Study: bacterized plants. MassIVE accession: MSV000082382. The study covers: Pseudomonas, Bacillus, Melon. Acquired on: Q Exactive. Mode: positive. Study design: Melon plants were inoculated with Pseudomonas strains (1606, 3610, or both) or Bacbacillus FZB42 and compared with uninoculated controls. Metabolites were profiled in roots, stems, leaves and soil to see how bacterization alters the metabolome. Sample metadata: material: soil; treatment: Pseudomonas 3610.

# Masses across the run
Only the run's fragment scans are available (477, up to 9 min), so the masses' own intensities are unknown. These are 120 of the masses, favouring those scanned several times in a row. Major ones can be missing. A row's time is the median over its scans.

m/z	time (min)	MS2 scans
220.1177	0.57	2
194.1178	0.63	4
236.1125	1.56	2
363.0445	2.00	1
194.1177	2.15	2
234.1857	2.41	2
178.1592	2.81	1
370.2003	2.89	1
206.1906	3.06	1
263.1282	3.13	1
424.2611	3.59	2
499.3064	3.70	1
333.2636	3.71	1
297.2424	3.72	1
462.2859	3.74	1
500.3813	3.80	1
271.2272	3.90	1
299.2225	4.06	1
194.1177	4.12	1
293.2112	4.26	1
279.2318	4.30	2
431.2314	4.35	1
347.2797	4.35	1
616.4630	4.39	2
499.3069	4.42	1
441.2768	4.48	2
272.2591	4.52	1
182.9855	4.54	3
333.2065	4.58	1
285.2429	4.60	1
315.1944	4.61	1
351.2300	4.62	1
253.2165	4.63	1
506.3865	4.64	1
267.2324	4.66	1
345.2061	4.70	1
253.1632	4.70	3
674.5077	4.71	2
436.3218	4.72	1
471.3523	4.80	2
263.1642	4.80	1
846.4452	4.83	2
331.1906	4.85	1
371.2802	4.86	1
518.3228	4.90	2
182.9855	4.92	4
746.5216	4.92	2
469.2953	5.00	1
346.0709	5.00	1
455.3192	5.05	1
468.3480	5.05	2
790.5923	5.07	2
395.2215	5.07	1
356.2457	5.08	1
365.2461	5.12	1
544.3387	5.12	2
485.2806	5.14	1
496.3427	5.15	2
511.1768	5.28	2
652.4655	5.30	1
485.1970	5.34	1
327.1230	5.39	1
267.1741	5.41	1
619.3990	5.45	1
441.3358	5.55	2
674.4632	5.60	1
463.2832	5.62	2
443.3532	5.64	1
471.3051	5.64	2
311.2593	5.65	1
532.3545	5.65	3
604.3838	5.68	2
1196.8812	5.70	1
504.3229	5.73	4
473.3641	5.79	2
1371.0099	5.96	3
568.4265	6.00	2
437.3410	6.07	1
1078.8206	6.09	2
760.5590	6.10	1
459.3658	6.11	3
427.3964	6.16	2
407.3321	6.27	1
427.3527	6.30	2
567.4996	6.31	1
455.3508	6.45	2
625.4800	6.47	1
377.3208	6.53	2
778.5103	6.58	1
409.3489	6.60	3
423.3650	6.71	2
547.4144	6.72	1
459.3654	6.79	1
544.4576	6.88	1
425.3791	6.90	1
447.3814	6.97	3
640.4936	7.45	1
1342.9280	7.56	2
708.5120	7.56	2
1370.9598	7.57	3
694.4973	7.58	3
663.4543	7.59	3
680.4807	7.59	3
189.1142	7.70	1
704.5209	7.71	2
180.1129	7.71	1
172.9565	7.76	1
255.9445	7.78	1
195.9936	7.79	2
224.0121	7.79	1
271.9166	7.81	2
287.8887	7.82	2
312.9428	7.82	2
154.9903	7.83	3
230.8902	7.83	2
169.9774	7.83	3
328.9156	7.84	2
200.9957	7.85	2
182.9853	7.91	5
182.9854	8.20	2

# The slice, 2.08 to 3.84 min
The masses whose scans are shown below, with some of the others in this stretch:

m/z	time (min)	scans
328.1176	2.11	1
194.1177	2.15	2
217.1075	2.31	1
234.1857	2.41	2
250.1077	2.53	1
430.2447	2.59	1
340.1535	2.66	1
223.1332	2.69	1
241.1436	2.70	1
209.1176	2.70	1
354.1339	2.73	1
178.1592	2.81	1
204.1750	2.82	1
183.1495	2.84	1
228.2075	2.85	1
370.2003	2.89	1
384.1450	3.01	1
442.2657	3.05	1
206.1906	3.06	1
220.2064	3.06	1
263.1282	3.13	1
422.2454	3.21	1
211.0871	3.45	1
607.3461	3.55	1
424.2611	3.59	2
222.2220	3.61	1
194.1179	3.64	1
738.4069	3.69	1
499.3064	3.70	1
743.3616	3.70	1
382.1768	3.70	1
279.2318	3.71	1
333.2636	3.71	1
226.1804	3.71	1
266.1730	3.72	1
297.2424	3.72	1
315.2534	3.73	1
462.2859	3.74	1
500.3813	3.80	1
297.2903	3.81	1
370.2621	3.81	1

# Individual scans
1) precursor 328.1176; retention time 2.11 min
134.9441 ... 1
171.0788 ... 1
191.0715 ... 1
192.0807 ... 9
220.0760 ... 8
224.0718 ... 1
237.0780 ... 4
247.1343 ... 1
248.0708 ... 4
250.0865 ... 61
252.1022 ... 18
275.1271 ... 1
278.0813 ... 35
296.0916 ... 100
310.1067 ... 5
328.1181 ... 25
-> Level 4: C18H17NO5 | [M+H]+.
Fragment ions: m/z 328.1181 C18H18NO5+ precursor; m/z 310.1067 C18H16NO4+ (loss of H2O); m/z 296.0916 C17H14NO4+ (loss of CH4O); m/z 278.0813 C17H12NO3+; m/z 252.1022 C16H14NO2+ (loss of C2H4O3); m/z 250.0865 C16H12NO2+ (loss of C2H6O3); m/z 248.0708 C16H10NO2+; m/z 220.0760 C15H10NO+; m/z 192.0807 C14H10N+

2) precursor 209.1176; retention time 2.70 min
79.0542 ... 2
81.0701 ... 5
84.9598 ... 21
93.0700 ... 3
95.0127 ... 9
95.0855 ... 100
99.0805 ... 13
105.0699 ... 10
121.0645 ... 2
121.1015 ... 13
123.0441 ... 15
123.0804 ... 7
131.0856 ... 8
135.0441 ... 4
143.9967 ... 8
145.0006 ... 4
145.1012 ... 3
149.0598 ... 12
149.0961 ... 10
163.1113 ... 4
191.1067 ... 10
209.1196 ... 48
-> Composition C12H17O3+; not identified further. Confidence 1.00.
Fragment ions: m/z 209.1196 C12H17O3+ precursor; m/z 191.1067 C12H15O2+ (loss of H2O); m/z 163.1113 C11H15O+ (loss of CH2O2); m/z 149.0961 C10H13O+ (loss of C2H4O2); m/z 149.0598 C9H9O2+ (loss of C3H8O); m/z 135.0441 C8H7O2+ (loss of C4H10O); m/z 131.0856 C10H11+ (loss of C2H6O3); m/z 123.0804 C8H11O+ (loss of C4H6O2); m/z 123.0441 C7H7O2+ (loss of C5H10O); m/z 105.0699 C8H9+; m/z 99.0805 C6H11O+; m/z 95.0855 C7H11+; m/z 95.0127 C5H3O2+; m/z 81.0701 C6H9+

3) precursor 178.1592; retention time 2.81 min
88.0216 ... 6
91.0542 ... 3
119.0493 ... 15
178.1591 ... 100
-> Tentative composition C12H20N+.

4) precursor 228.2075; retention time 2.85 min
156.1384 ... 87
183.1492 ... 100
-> Tentative composition C12H26N3O+. Confidence 0.85.
Fragment ions: m/z 183.1492 C10H19N2O+ (loss of C2H7N); m/z 156.1384 C9H18NO+ (loss of C3H8N2)

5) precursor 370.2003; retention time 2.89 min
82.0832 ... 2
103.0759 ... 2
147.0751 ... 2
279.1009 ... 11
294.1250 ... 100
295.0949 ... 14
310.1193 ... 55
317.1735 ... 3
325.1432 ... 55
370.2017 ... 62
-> Ion C22H28NO4+, likely [M]+ of C22H28NO4; structure open. Confidence 0.76.
Possible structures (probability): COc1cc2ccc3c(CCN(C)C)cc(OC)c(OC)c3c2cc1OC as [M+H]+, p=0.18; N-Methylglaucine, COc1cc2c(cc1OC)-c1c(OC)c(OC)cc3c1C(C2)[N+](C)(C)CC3 as [M]+, p=0.16; O,O'-Dimethylmagnoflorine, COc1ccc2c(c1OC)-c1c(OC)c(OC)cc3c1C(C2)[N+](C)(C)CC3 as [M]+, p=0.13; other, p=0.53
Fragment ions: m/z 370.2017 C22H28NO4+ precursor; m/z 325.1432 C20H21O4+ (loss of C2H7N); m/z 310.1193 C19H18O4+•; m/z 294.1250 C19H18O3+•

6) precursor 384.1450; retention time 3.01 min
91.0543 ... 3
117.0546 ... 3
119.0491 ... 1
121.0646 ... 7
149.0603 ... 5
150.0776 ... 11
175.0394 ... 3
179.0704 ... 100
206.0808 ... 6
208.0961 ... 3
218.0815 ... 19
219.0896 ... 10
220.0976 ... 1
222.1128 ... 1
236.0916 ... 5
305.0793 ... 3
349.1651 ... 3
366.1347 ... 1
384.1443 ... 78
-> Tentatively Coulteropine, COc1c2c(cc3c1C(=O)Cc1ccc4c(c1CN(C)CC3)OCO4)OCO2 (C21H21NO6, [M+H]+). Confidence 0.64.
Possible structures for C21H21NO6 [M+H]+ (probability): Coulteropine, COc1c2c(cc3c1C(=O)Cc1ccc4c(c1CN(C)CC3)OCO4)OCO2, p=0.64; other, p=0.36
Fragment ions: m/z 384.1443 C21H22NO6+ precursor; m/z 236.0916 C12H14NO4+; m/z 218.0815 C12H12NO3+; m/z 206.0808 C11H12NO3+; m/z 179.0704 C10H11O3+; m/z 149.0603 C9H9O2+; m/z 121.0646 C8H9O+

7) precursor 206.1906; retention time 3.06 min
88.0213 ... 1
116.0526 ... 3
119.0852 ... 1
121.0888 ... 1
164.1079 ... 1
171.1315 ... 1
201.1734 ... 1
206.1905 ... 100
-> Low-mass fragments fit 119.0852 C9H11+.

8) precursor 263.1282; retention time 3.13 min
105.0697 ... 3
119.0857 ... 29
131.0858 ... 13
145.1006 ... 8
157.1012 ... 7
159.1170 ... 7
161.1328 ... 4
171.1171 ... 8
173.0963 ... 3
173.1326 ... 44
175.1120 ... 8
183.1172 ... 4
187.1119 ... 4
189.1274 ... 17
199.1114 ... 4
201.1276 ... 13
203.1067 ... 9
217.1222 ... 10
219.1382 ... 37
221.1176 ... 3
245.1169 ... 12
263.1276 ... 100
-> Composition C15H19O4+; not identified further. Confidence 1.00.
Fragment ions: m/z 263.1276 C15H19O4+ precursor; m/z 245.1169 C15H17O3+ (loss of H2O); m/z 221.1176 C13H17O3+ (loss of C2H2O); m/z 219.1382 C14H19O2+ (loss of CO2); m/z 217.1222 C14H17O2+ (loss of CH2O2); m/z 203.1067 C13H15O2+ (loss of C2H4O2); m/z 201.1276 C14H17O+ (loss of CH2O3); m/z 199.1114 C14H15O+ (loss of CH2O2 + H2O); m/z 189.1274 C13H17O+ (loss of C2H2O3); m/z 187.1119 C13H15O+ (loss of C2H4O3); m/z 183.1172 C14H15+ (loss of CH4O4); m/z 175.1120 C12H15O+ (loss of C3H4O3); m/z 173.1326 C13H17+ (loss of C2H2O4); m/z 173.0963 C12H13O+ (loss of C3H6O3); m/z 171.1171 C13H15+ (loss of C2H4O4); m/z 161.1328 C12H17+; m/z 159.1170 C12H15+; m/z 157.1012 C12H13+; m/z 145.1006 C11H13+; m/z 131.0858 C10H11+; m/z 119.0857 C9H11+; m/z 105.0697 C8H9+

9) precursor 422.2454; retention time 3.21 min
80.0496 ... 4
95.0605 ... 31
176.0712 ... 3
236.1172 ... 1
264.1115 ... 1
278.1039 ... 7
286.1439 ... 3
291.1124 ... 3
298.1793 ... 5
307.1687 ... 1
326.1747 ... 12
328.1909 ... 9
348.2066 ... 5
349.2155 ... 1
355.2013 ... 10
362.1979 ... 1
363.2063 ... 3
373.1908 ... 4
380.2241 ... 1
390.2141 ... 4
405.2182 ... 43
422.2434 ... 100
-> Tentative composition C25H32N3O3+. This scan alone may not settle the call. Confidence 0.84.
Fragment ions: m/z 422.2434 C25H32N3O3+ precursor; m/z 405.2182 C25H29N2O3+ (loss of NH3); m/z 373.1908 C24H25N2O2+; m/z 363.2063 C23H27N2O2+ (loss of C2H5NO); m/z 355.2013 C21H27N2O3+ (loss of C4H5N); m/z 348.2066 C22H26N3O+ (loss of C3H6O2); m/z 328.1909 C20H26NO3+ (loss of C5H6N2); m/z 326.1747 C20H24NO3+ (loss of C5H8N2); m/z 298.1793 C19H24NO2+; m/z 291.1124 C18H15N2O2+; m/z 286.1439 C17H20NO3+; m/z 278.1039 C17H14N2O2+•; m/z 176.0712 C10H10NO2+; m/z 95.0605 C5H7N2+; m/z 80.0496 C5H6N+

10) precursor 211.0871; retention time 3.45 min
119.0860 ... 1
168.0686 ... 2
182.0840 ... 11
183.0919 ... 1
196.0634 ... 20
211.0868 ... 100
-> Ion C13H11N2O+, likely [M+H]+ of C13H10N2O; structure open. Confidence 0.99.
Possible structures for C13H10N2O [M+H]+ (probability): 1-Methoxyphenazine, COc1cccc2nc3ccccc3nc12, p=0.46; Pyocyanin, C[n+]1c2ccccc2nc2c([O-])cccc21, p=0.08; other, p=0.46
Fragment ions: m/z 211.0868 C13H11N2O+ precursor; m/z 196.0634 C12H8N2O+•; m/z 183.0919 C12H11N2+ (loss of CO); m/z 182.0840 C12H10N2+•; m/z 168.0686 C11H8N2+•

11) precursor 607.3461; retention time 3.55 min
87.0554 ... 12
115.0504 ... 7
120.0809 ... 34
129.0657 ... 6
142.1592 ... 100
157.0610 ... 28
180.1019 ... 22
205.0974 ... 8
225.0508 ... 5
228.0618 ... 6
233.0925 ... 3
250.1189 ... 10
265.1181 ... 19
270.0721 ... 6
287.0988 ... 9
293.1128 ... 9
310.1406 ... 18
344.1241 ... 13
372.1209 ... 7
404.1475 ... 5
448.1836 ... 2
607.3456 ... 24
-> Low-mass fragments fit 142.1592 C9H20N+, 129.0657 C5H9N2O2+, 120.0809 C8H10N+, 87.0554 C3H7N2O+.

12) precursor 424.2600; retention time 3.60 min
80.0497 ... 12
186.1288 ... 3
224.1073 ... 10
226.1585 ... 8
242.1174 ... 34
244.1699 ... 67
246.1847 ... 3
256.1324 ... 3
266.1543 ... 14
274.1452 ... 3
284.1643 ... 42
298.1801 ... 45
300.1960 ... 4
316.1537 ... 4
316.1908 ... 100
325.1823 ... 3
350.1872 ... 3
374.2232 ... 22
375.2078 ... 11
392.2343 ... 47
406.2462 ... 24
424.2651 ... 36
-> Ion C25H34N3O3+, likely [M+H]+ of C25H33N3O3; structure open. Confidence 0.81.
Fragment ions: m/z 392.2343 C24H30N3O2+ (loss of CH4O); m/z 375.2078 C24H27N2O2+; m/z 374.2232 C24H28N3O+; m/z 316.1908 C19H26NO3+; m/z 300.1960 C19H26NO2+; m/z 298.1801 C19H24NO2+; m/z 284.1643 C18H22NO2+; m/z 266.1543 C18H20NO+; m/z 244.1699 C16H22NO+; m/z 242.1174 C15H16NO2+; m/z 226.1585 C16H20N+; m/z 224.1073 C15H14NO+; m/z 80.0497 C5H6N+

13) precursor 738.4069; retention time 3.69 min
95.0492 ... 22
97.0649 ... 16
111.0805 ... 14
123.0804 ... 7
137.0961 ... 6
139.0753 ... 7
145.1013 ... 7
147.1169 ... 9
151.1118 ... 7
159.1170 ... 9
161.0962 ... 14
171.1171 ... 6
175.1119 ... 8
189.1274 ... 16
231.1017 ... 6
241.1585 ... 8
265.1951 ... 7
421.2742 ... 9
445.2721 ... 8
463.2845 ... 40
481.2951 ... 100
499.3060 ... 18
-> Level 3: C38H56O13 | [M+NH4]+ | Cucurbitacin B 2-O-beta-D-glucoside or isomer | CC(=O)OC(C)(C)C=CC(=O)C(C)(O)C1C(O)CC2(C)C3CC=C4C(CC(OC5OC(CO)C(O)C(O)C5O)C(=O)C4(C)C)C3(C)C(=O)CC12C.
Fragment ions: m/z 481.2951 C30H41O5+; m/z 421.2742 C28H37O3+; m/z 265.1951 C20H25+; m/z 241.1585 C17H21O+; m/z 231.1017 C14H15O3+; m/z 189.1274 C13H17O+; m/z 175.1119 C12H15O+; m/z 171.1171 C13H15+; m/z 161.0962 C11H13O+; m/z 159.1170 C12H15+; m/z 151.1118 C10H15O+; m/z 147.1169 C11H15+; m/z 145.1013 C11H13+; m/z 139.0753 C8H11O2+; m/z 137.0961 C9H13O+; m/z 123.0804 C8H11O+; m/z 111.0805 C7H11O+; m/z 97.0649 C6H9O+; m/z 95.0492 C6H7O+

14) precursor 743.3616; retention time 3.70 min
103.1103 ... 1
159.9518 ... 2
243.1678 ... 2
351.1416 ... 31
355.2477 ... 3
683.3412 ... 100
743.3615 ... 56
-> Appears at about the same time as scan 13, and together they fit one molecule, C38H56O13, as [M+NH4]+ there and [M+Na]+ here. [M+Na]+ of C38H56O13; a weak lead is Cucurbitacin B 2-O-beta-D-glucoside, CC(=O)OC(C)(C)C=CC(=O)C(C)(O)C1C(O)CC2(C)C3CC=C4C(CC(OC5OC(CO)C(O)C(O)C5O)C(=O)C4(C)C)C3(C)C(=O)CC12C or something close to it. Confidence 0.51. Likely class: Steroids and steroid derivatives.
Fragment ions: m/z 743.3615 C38H56NaO13+ precursor; m/z 683.3412 C36H52NaO11+ (loss of C2H4O2)

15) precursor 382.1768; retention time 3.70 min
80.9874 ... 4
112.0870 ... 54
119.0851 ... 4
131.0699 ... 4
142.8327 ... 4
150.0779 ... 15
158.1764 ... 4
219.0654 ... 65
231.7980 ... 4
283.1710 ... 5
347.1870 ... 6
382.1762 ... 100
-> Tentative composition C21H24N3O4+. Confidence 0.65.
Fragment ions: m/z 382.1762 C21H24N3O4+ precursor; m/z 283.1710 C19H23O2+ (loss of C2HN3O2); m/z 219.0654 C12H11O4+; m/z 150.0779 C8H10N2O+•; m/z 131.0699 C6H11O3+; m/z 119.0851 C9H11+; m/z 112.0870 C5H10N3+

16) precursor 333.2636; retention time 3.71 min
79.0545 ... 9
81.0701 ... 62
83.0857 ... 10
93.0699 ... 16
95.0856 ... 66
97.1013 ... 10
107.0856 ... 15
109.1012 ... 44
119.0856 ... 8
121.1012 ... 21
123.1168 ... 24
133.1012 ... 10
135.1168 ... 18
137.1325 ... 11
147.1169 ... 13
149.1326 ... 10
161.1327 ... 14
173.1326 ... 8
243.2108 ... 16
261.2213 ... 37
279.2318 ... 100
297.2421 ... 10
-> Ion C18H37O5+, likely [M+H]+ of C18H36O5; structure open. Confidence 0.91. Likely class: Fatty Acyls.
Fragment ions: m/z 297.2421 C18H33O3+ (loss of 2 H2O); m/z 279.2318 C18H31O2+ (loss of 3 H2O); m/z 261.2213 C18H29O+; m/z 243.2108 C18H27+; m/z 173.1326 C13H17+; m/z 161.1327 C12H17+; m/z 149.1326 C11H17+; m/z 147.1169 C11H15+; m/z 137.1325 C10H17+; m/z 135.1168 C10H15+; m/z 133.1012 C10H13+; m/z 123.1168 C9H15+; m/z 119.0856 C9H11+; m/z 109.1012 C8H13+; m/z 107.0856 C8H11+; m/z 97.1013 C7H13+; m/z 95.0856 C7H11+; m/z 93.0699 C7H9+; m/z 83.0857 C6H11+; m/z 81.0701 C6H9+; m/z 79.0545 C6H7+

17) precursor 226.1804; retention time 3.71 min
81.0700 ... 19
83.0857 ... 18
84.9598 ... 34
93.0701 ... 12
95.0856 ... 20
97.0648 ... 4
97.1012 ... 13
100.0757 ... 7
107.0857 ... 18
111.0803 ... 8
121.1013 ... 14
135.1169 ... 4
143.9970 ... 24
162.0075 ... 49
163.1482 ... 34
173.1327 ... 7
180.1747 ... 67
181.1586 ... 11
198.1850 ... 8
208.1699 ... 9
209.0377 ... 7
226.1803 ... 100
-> Tentative composition C13H24NO2+. Confidence 0.80.
Fragment ions: m/z 226.1803 C13H24NO2+ precursor; m/z 208.1699 C13H22NO+ (loss of H2O); m/z 198.1850 C12H24NO+ (loss of CO); m/z 181.1586 C12H21O+ (loss of CH3NO); m/z 180.1747 C12H22N+ (loss of CH2O2); m/z 173.1327 C13H17+ (loss of 2 H2O + NH3); m/z 163.1482 C12H19+ (loss of CH5NO2); m/z 135.1169 C10H15+ (loss of C3H9NO2); m/z 111.0803 C7H11O+; m/z 107.0857 C8H11+; m/z 100.0757 C5H10NO+; m/z 97.1012 C7H13+; m/z 97.0648 C6H9O+; m/z 95.0856 C7H11+; m/z 93.0701 C7H9+; m/z 83.0857 C6H11+; m/z 81.0700 C6H9+

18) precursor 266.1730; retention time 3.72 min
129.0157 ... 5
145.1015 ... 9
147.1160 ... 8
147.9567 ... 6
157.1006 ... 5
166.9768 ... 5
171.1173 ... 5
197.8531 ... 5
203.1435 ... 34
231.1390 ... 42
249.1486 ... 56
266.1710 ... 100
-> Tentative composition C13H25NNaO3+. Another ion of the same compound would help confirm this.

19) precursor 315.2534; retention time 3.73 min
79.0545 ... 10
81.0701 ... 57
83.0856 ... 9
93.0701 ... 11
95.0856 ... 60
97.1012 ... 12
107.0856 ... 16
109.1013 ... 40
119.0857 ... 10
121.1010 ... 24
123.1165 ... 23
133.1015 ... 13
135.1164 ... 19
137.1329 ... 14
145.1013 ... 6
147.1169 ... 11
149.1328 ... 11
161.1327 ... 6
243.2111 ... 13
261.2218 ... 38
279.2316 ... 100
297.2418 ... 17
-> Appears at about the same time as scan 16, and the two masses fit one molecule, C18H36O5, as [M+H]+ there and [M+H-H2O]+ here. The ion is then C18H35O4+.
Possible structures for C18H34O4 [M+H]+ (probability): 18-hydroxy-(9,10)-epoxy-octadecanoate, O=C(O)CCCCCCCC1OC1CCCCCCCCO, p=0.10; other, p=0.90
Fragment ions: m/z 297.2418 C18H33O3+ (loss of H2O); m/z 279.2316 C18H31O2+ (loss of 2 H2O); m/z 261.2218 C18H29O+ (loss of 3 H2O); m/z 243.2111 C18H27+; m/z 161.1327 C12H17+; m/z 149.1328 C11H17+; m/z 147.1169 C11H15+; m/z 145.1013 C11H13+; m/z 137.1329 C10H17+; m/z 135.1164 C10H15+; m/z 133.1015 C10H13+; m/z 123.1165 C9H15+; m/z 119.0857 C9H11+; m/z 109.1013 C8H13+; m/z 107.0856 C8H11+; m/z 97.1012 C7H13+; m/z 95.0856 C7H11+; m/z 93.0701 C7H9+; m/z 83.0856 C6H11+; m/z 81.0701 C6H9+; m/z 79.0545 C6H7+

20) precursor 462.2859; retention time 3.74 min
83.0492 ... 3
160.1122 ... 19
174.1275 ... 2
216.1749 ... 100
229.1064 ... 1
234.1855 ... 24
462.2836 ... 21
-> Ranked ion formulas (unconfirmed): C26H40NO6+ 0.65. The first would be C26H39NO6 as [M+H]+. Under C26H40NO6+: assigned ions: 234.1855 C15H24NO+, 216.1749 C15H22N+, 160.1122 C11H14N+.

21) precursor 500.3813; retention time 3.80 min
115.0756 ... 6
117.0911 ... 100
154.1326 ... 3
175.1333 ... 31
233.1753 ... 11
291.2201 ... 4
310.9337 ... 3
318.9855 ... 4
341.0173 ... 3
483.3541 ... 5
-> Likely PPG (8), CC(O)COC(C)COC(C)COC(C)COC(C)COC(C)COC(C)COC(C)CO (C24H50O9, [M+NH4]+). Confidence 0.76. Likely class: Organooxygen compounds.
Possible structures for C24H50O9 [M+NH4]+ (probability): PPG (8), CC(O)COC(C)COC(C)COC(C)COC(C)COC(C)COC(C)COC(C)CO, p=0.76; OCCCOCCCOCCCOCCCOCCCOCCCOCCCOCCCO, p=0.05; CC(O)COC(C)COC(C)COC(C)COCC(C)OCC(C)OCC(C)OCC(C)O, p=0.04; other, p=0.15
Fragment ions: m/z 483.3541 C24H51O9+ (loss of NH3); m/z 233.1753 C12H25O4+; m/z 175.1333 C9H19O3+; m/z 117.0911 C6H13O2+; m/z 115.0756 C6H11O2+

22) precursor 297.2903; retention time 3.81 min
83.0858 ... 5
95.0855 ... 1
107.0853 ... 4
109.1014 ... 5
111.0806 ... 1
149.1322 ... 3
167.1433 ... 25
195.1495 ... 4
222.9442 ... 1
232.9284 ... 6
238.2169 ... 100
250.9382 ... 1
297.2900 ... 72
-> Composition C18H37N2O+; not identified further. Confidence 1.00.
Fragment ions: m/z 297.2900 C18H37N2O+ precursor; m/z 238.2169 C15H28NO+ (loss of C3H9N); m/z 167.1433 C11H19O+; m/z 109.1014 C8H13+; m/z 107.0853 C8H11+; m/z 83.0858 C6H11+

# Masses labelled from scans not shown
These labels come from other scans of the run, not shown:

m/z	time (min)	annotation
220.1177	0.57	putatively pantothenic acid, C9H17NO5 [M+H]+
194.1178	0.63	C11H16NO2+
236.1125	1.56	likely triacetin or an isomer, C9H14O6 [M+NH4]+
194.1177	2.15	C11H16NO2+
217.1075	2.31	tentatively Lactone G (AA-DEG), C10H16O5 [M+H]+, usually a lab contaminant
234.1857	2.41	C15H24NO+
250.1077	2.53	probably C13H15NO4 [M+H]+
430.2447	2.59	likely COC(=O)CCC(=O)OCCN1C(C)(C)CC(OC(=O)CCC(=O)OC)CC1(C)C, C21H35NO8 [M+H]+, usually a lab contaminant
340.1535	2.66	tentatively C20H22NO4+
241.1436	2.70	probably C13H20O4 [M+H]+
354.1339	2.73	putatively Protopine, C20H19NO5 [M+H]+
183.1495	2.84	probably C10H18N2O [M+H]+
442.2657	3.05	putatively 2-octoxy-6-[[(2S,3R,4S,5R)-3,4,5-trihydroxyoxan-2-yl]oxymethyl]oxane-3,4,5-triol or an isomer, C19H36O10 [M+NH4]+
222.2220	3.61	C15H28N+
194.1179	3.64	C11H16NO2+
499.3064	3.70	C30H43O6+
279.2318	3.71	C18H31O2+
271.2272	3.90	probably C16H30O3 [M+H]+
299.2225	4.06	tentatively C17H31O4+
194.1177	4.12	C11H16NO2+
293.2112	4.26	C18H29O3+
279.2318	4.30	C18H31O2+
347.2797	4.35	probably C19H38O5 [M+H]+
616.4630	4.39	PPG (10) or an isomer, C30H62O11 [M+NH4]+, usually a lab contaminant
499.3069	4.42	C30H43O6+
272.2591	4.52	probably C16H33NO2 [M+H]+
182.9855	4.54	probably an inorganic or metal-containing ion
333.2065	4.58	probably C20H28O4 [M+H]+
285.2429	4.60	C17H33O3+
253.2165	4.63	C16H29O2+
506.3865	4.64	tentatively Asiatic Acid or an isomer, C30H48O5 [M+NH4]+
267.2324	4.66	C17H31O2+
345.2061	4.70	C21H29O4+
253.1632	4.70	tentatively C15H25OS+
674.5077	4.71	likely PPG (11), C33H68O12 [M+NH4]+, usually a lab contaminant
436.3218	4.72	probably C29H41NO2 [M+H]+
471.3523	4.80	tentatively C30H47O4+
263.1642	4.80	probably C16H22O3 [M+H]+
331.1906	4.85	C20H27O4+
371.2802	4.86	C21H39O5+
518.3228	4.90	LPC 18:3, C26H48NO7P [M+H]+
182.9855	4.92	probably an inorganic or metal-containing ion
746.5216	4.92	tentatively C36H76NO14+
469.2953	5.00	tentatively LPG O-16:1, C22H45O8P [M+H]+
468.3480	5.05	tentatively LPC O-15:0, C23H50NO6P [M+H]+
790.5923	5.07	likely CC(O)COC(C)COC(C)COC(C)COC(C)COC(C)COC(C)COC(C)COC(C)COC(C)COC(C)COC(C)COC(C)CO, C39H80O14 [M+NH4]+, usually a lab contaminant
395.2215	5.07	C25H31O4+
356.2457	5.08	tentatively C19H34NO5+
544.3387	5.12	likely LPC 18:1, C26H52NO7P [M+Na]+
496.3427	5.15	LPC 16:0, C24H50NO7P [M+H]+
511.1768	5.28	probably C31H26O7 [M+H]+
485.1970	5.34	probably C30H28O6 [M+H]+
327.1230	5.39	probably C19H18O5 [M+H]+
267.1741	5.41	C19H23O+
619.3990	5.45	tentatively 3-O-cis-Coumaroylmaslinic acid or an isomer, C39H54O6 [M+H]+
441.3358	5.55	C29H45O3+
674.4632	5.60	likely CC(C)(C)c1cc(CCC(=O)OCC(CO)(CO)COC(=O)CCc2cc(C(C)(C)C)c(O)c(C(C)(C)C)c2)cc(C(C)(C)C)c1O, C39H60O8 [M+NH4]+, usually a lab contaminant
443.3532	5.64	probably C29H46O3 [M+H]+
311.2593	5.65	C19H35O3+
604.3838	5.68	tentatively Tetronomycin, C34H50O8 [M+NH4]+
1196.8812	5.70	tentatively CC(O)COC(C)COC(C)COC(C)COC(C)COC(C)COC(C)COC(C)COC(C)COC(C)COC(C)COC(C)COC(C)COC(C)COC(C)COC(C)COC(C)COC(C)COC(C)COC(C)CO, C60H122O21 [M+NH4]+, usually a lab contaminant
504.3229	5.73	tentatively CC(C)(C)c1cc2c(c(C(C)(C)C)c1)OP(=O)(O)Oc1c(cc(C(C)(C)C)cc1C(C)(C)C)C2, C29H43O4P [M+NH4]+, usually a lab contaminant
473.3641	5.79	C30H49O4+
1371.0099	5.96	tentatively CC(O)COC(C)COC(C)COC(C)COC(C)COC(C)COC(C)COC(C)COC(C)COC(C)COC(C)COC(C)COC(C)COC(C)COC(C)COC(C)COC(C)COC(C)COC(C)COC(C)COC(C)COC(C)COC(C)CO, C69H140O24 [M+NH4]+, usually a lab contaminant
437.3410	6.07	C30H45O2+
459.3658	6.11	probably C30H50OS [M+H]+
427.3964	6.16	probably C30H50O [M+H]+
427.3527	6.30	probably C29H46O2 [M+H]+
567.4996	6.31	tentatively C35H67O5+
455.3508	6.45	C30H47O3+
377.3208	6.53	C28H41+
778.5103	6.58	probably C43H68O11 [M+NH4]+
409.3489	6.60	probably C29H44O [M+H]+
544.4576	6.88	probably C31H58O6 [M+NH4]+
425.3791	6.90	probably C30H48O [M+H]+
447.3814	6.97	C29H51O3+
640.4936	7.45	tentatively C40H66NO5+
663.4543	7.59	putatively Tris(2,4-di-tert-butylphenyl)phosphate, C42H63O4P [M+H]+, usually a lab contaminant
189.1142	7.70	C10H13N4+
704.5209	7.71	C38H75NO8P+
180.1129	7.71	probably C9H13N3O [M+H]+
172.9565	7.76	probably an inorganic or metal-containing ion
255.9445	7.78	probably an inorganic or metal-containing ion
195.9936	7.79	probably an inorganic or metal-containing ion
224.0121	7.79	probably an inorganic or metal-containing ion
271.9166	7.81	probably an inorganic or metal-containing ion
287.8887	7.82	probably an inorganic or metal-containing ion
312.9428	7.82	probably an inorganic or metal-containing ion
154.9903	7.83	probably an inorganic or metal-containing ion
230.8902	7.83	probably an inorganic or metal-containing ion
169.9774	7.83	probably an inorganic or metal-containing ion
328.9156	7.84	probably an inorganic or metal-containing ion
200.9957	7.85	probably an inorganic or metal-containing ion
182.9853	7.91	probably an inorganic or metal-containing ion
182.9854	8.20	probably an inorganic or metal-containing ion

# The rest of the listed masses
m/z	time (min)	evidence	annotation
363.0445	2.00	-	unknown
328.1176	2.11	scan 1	probably C18H17NO5 [M+H]+
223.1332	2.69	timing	probably [M+H-H2O]+ of the molecule that gives 241.1436 (C13H20O4)
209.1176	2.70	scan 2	C12H17O3+
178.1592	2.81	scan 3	tentatively C12H20N+
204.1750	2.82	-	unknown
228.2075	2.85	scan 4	tentatively C12H26N3O+
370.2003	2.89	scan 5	probably C22H28NO4 [M]+
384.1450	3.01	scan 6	tentatively Coulteropine, C21H21NO6 [M+H]+
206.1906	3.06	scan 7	unknown
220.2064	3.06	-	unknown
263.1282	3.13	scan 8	C15H19O4+
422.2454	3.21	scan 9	tentatively C25H32N3O3+
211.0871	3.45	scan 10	probably C13H10N2O [M+H]+
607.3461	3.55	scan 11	unknown
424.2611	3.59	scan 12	probably C25H33N3O3 [M+H]+
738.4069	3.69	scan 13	tentatively Cucurbitacin B 2-O-beta-D-glucoside or an isomer, C38H56O13 [M+NH4]+
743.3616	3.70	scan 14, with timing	probably [M+Na]+ of the molecule that gives 738.4069 (tentatively Cucurbitacin B 2-O-beta-D-glucoside or an isomer)
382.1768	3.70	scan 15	tentatively C21H24N3O4+
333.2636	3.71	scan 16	probably C18H36O5 [M+H]+
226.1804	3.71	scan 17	tentatively C13H24NO2+
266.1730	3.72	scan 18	tentatively C13H25NNaO3+
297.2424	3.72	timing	probably [M+H-2H2O]+ of the molecule that gives 333.2636 (C18H36O5)
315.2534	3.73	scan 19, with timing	probably [M+H-H2O]+ of the molecule that gives 333.2636 (C18H36O5)
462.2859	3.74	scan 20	unknown
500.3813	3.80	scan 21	likely PPG (8), C24H50O9 [M+NH4]+, usually a lab contaminant
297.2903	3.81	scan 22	C18H37N2O+
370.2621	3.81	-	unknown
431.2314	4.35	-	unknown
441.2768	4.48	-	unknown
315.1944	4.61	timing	probably [M+H-H2O]+ of the molecule that gives 333.2065 (C20H28O4)
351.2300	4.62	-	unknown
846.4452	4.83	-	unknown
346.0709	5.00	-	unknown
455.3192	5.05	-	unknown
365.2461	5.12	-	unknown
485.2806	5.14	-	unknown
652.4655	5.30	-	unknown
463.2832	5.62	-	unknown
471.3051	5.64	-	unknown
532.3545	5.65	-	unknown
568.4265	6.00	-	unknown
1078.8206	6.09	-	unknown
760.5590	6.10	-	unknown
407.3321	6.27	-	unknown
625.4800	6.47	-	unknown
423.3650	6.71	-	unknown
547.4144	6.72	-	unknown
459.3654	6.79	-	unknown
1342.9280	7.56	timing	probably [2M+NH4]+ of the molecule that gives 663.4543 (putatively Tris(2,4-di-tert-butylphenyl)phosphate), usually a lab contaminant
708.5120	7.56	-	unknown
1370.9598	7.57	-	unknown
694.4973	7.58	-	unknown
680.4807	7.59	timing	probably [M+NH4]+ of the molecule that gives 663.4543 (putatively Tris(2,4-di-tert-butylphenyl)phosphate), usually a lab contaminant

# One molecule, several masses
- At 2.70 min, 2 masses probably come from one molecule, C13H20O4: 241.1436 [M+H]+ and 223.1332 [M+H-H2O]+.
- At 3.69 min, 2 masses probably come from one molecule, tentatively Cucurbitacin B 2-O-beta-D-glucoside or an isomer (C38H56O13): 738.4069 [M+NH4]+ and 743.3616 [M+Na]+.
- At 3.71 min, 3 masses probably come from one molecule, C18H36O5: 333.2636 [M+H]+, 315.2534 [M+H-H2O]+ and 297.2424 [M+H-2H2O]+.
- At 4.58 min, 2 masses probably come from one molecule, C20H28O4: 333.2065 [M+H]+ and 315.1944 [M+H-H2O]+.
- At 7.59 min, 3 masses probably come from one molecule, putatively Tris(2,4-di-tert-butylphenyl)phosphate (C42H63O4P), usually a lab contaminant: 663.4543 [M+H]+, 680.4807 [M+NH4]+ and 1342.9280 [2M+NH4]+.